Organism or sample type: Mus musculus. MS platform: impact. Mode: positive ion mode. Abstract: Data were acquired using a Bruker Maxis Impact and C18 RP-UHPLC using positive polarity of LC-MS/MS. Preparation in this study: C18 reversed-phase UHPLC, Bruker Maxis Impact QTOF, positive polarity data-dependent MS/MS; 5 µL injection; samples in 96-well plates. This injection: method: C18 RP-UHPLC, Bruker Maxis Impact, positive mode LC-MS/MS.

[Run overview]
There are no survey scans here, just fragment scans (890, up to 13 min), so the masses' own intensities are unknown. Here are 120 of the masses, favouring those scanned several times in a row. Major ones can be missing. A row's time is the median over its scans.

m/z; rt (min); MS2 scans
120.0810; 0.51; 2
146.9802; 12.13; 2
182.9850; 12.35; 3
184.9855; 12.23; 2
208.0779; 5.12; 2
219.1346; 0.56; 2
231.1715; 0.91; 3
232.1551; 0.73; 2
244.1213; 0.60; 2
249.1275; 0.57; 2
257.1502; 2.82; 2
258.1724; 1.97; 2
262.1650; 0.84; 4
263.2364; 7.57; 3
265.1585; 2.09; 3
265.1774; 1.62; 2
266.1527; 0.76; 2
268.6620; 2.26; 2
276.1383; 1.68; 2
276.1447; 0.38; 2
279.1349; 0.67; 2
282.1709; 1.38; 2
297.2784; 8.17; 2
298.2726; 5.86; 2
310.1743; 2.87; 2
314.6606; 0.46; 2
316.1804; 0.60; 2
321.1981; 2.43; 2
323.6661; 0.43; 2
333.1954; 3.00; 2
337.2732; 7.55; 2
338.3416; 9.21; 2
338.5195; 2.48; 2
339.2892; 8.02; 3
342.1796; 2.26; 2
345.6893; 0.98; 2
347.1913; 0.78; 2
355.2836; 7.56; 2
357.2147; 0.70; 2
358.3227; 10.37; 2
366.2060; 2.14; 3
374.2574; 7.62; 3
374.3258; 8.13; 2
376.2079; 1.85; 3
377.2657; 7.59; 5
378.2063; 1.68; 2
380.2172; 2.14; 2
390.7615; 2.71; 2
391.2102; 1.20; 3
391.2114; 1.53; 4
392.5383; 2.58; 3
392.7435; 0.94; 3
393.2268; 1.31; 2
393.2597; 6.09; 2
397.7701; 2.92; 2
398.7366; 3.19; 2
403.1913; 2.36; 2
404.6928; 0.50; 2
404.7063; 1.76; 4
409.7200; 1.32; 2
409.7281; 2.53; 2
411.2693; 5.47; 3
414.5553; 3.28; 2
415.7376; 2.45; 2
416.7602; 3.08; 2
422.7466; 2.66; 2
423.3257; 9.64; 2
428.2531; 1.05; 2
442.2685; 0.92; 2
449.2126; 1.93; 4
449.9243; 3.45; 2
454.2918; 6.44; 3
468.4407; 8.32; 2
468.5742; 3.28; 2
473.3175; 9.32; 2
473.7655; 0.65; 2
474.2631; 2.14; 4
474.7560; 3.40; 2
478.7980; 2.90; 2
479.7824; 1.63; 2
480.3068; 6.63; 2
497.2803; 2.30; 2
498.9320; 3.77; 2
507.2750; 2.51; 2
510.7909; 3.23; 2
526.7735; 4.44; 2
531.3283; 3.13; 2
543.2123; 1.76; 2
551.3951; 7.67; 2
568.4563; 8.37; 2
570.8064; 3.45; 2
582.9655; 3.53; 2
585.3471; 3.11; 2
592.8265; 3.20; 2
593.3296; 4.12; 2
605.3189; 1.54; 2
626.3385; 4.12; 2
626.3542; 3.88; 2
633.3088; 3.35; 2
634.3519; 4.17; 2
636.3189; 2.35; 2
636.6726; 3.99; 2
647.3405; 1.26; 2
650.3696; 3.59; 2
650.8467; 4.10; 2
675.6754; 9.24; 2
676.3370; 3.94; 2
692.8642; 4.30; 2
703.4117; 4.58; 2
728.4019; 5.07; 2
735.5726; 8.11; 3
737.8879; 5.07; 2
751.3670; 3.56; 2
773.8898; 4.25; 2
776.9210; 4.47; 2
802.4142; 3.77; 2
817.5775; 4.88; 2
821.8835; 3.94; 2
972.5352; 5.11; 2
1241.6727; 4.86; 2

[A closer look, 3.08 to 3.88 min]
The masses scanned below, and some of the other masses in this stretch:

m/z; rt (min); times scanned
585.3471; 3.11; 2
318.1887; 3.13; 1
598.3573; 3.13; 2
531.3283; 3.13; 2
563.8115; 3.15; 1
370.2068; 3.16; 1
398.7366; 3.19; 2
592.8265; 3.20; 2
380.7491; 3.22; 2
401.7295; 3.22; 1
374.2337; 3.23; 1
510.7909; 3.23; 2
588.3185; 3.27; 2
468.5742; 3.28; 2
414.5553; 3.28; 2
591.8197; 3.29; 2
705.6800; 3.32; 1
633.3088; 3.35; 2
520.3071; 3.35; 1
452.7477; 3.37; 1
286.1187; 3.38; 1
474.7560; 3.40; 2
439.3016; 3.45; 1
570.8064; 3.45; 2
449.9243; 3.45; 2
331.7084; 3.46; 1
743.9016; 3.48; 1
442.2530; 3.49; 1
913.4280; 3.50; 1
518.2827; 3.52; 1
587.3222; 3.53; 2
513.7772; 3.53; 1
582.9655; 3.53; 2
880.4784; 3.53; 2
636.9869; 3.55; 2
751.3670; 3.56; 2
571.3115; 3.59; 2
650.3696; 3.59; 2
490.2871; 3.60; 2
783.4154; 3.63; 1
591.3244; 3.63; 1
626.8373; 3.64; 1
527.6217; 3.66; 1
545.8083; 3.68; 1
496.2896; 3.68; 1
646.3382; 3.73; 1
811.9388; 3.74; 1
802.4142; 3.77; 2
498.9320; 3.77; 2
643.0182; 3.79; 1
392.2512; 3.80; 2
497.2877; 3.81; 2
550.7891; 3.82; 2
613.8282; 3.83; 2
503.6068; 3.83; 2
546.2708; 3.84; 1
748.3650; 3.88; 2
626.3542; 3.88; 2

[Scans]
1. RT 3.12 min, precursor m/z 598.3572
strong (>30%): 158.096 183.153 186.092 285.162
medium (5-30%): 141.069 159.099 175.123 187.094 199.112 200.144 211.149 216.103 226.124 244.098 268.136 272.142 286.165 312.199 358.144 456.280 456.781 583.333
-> Ranked ion formulas (unconfirmed): C31H52NO10+ 0.30.

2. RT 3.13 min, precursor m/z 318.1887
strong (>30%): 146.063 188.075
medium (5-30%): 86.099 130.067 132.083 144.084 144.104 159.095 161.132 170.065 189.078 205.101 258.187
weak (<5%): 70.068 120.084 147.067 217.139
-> Tentative composition C15H28NO6+. This spectrum alone may not be enough to confirm it. Much of the strong signal is not assigned to this ion.

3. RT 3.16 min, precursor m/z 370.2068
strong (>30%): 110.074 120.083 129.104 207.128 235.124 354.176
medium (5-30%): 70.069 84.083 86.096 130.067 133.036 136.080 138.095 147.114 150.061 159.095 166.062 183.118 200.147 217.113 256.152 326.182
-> Tentative composition C16H28N5O5+. This spectrum alone may not be enough to confirm it.
Assigned peaks: 86.096 C5H12N+; 147.114 C6H15N2O2+; 256.152 C13H22NO4+; 326.182 C14H24N5O4+; 354.176 C15H24N5O5+

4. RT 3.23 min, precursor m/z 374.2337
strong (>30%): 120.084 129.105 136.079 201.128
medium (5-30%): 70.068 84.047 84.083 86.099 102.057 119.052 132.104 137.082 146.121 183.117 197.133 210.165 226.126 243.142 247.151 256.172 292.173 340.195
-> Tentative composition C19H36NO4S+. This spectrum alone may not be enough to confirm it.
Assigned peaks: 119.052 C5H11OS+; 136.079 C5H14NOS+; 183.117 C14H15+; 226.126 C12H20NOS+; 243.142 C13H23O2S+; 247.151 C16H23S+; 256.172 C14H26NOS+; 292.173 C17H26NOS+; 340.195 C18H30NO3S+

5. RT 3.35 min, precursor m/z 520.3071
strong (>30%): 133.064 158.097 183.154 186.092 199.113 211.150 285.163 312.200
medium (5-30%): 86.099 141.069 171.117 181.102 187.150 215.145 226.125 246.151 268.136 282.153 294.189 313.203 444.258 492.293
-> Ranked ion formulas (unconfirmed): C29H46NO5S+ 0.35.

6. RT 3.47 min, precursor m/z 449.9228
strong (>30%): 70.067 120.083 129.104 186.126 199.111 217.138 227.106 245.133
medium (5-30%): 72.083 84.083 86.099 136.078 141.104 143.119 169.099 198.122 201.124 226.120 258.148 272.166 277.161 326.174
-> Fragments with one fitting formula: 143.119 C7H15N2O+.

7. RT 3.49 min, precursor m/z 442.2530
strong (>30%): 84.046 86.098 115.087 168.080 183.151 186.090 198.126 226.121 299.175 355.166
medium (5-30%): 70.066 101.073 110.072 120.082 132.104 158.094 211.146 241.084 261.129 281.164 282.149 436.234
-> Fragments with one fitting formula: 115.087 C5H11N2O+, 70.066 C4H8N+.

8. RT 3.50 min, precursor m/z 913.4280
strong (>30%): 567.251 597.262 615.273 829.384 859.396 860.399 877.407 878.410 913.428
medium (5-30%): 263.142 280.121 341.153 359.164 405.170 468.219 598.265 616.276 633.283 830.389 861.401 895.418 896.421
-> Precursor loses H2O to 895.418, 2 H2O to 877.407, 3 H2O to 859.396.

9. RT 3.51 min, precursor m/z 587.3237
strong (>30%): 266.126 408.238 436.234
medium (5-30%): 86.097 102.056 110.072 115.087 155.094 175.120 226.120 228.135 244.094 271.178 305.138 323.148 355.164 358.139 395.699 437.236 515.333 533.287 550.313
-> Fragments with one fitting formula: 115.087 C5H11N2O+, 102.056 C4H8NO2+, 86.097 C5H12N+.

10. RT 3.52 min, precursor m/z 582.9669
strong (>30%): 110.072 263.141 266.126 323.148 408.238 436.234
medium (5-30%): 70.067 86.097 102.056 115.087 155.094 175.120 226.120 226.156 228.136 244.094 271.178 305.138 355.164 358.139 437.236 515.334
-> Fragments with one fitting formula: 115.087 C5H11N2O+, 102.056 C4H8NO2+, 86.097 C5H12N+.

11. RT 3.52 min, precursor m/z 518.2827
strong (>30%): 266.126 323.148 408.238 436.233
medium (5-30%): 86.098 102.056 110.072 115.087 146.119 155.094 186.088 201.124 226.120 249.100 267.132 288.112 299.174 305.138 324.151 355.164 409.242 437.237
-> Fragments with one fitting formula: 146.119 C7H16NO2+, 115.087 C5H11N2O+, 102.056 C4H8NO2+, 86.098 C5H12N+.

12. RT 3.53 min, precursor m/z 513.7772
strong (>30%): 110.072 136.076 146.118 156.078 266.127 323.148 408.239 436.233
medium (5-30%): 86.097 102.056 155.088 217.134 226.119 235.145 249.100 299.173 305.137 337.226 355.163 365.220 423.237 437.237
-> Fragments with one fitting formula: 102.056 C4H8NO2+, 86.097 C5H12N+.

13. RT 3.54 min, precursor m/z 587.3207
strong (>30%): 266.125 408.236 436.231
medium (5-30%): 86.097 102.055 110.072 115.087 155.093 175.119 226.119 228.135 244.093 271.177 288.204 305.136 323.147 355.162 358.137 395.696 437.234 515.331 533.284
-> Fragments with one fitting formula: 115.087 C5H11N2O+, 102.055 C4H8NO2+, 86.097 C5H12N+.

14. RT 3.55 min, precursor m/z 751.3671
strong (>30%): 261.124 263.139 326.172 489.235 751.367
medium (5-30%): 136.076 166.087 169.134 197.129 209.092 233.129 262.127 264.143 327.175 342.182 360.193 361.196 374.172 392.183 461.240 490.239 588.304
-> [M+H]+ of C38H50N6O10; probably CC(C)C(NC(=O)C1CCCN1C(=O)C(N)Cc1ccc(O)cc1)C(=O)NC(CCC(=O)O)C(=O)N1CCCC1C(=O)NC(Cc1ccccc1)C(=O)O or a near isomer.
Assigned peaks: 136.076 C8H10NO+; 166.087 C9H12NO2+; 169.134 C9H17N2O+; 197.129 C10H17N2O2+; 209.092 C10H13N2O3+; 751.367 precursor

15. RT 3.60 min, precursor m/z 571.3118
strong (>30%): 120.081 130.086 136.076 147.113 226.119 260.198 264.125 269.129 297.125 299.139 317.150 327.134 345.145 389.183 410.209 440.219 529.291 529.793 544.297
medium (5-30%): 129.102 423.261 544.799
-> Precursor loses HCN to 544.297. Ranked ion formulas (unconfirmed): C30H43N4O7+ 0.11.

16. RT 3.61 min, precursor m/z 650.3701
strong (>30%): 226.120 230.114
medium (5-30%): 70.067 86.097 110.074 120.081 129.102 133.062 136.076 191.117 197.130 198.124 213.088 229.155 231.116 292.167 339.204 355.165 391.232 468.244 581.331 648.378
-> Fragments with one fitting formula: 86.097 C5H12N+.

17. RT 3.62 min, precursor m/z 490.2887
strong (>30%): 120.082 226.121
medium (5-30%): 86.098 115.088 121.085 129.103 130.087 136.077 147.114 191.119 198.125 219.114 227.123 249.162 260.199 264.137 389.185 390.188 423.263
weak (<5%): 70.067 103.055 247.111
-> Fragments with one fitting formula: 130.087 C6H12NO2+, 115.088 C5H11N2O+, 86.098 C5H12N+.

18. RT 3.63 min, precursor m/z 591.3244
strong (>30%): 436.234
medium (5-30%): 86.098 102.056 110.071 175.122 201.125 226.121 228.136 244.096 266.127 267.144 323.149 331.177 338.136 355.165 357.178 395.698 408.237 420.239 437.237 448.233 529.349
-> Fragments with one fitting formula: 102.056 C4H8NO2+.

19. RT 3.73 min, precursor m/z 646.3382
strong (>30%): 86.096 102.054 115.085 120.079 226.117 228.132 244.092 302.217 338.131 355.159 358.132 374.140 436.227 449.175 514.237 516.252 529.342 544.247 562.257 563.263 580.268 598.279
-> Fragments with one fitting formula: 115.085 C5H11N2O+, 102.054 C4H8NO2+, 86.096 C5H12N+.

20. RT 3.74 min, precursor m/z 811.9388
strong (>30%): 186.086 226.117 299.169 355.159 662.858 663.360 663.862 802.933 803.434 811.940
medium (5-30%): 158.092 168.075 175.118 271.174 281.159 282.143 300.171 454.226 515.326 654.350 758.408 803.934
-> Not annotated.

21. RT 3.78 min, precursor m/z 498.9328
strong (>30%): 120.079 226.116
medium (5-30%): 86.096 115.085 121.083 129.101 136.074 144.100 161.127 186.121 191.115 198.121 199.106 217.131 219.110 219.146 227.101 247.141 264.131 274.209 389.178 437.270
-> Fragments with one fitting formula: 115.085 C5H11N2O+, 86.096 C5H12N+.

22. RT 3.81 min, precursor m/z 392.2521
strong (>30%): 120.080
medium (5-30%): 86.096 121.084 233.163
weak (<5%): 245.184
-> [M+H]+ of C21H33N3O4; a weak lead is Phe-Leu-Ile, CCC(C)C(NC(=O)C(CC(C)C)NC(=O)C(N)Cc1ccccc1)C(=O)O or something close to it. Class: Polypeptides.
Assigned peaks: 86.096 C5H12N+; 233.163 C14H21N2O+; 245.184 C12H25N2O3+

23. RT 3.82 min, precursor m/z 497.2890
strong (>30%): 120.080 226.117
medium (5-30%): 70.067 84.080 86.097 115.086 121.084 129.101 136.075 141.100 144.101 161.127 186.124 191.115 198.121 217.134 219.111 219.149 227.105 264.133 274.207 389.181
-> Fragments with one fitting formula: 115.086 C5H11N2O+, 86.097 C5H12N+, 84.080 C5H10N+.

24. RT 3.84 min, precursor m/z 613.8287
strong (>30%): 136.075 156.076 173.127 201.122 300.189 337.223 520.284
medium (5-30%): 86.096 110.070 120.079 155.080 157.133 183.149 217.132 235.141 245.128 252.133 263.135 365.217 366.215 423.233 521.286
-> Fragments with one fitting formula: 86.096 C5H12N+.

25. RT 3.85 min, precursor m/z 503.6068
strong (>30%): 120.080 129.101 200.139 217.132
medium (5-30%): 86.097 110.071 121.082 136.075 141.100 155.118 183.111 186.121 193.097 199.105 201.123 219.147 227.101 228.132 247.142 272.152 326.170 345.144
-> Fragments with one fitting formula: 86.097 C5H12N+.

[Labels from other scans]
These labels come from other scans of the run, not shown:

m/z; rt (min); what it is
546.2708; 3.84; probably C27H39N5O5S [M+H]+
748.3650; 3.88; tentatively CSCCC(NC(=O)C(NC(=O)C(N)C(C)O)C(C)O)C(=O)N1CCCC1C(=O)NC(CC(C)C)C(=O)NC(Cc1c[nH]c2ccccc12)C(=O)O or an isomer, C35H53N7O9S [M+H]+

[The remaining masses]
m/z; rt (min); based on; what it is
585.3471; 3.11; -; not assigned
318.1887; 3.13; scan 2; tentatively C15H28NO6+ (the spectrum may be mixed)
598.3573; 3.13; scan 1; not assigned
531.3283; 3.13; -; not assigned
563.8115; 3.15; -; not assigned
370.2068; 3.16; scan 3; tentatively C16H28N5O5+
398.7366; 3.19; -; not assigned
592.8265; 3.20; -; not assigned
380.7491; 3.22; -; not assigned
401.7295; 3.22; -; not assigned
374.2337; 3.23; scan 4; tentatively C19H36NO4S+
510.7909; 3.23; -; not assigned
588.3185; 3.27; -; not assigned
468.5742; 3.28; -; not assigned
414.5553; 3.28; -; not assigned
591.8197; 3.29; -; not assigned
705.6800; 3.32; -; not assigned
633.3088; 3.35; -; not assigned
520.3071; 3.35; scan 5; not assigned
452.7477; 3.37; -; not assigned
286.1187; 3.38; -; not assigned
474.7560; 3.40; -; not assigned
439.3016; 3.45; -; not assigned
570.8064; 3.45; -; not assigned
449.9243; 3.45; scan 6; not assigned
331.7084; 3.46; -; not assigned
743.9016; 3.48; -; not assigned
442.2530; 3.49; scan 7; not assigned
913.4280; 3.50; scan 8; not assigned
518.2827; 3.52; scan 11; not assigned
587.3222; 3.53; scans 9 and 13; not assigned
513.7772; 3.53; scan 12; not assigned
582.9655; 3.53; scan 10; not assigned
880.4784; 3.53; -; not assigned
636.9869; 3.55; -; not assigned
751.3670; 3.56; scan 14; likely CC(C)C(NC(=O)C1CCCN1C(=O)C(N)Cc1ccc(O)cc1)C(=O)NC(CCC(=O)O)C(=O)N1CCCC1C(=O)NC(Cc1ccccc1)C(=O)O or an isomer, C38H50N6O10 [M+H]+
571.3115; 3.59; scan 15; not assigned
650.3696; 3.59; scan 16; not assigned
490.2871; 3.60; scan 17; not assigned
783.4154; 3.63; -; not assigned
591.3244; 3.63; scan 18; not assigned
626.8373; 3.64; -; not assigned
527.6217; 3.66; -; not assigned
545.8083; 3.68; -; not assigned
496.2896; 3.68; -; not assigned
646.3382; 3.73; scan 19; not assigned
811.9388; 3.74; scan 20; not assigned
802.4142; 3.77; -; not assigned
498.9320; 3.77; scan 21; not assigned
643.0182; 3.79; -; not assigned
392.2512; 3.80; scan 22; tentatively Phe-Leu-Ile or an isomer, C21H33N3O4 [M+H]+
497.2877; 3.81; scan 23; not assigned
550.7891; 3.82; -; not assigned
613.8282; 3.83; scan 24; not assigned
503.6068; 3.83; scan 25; not assigned
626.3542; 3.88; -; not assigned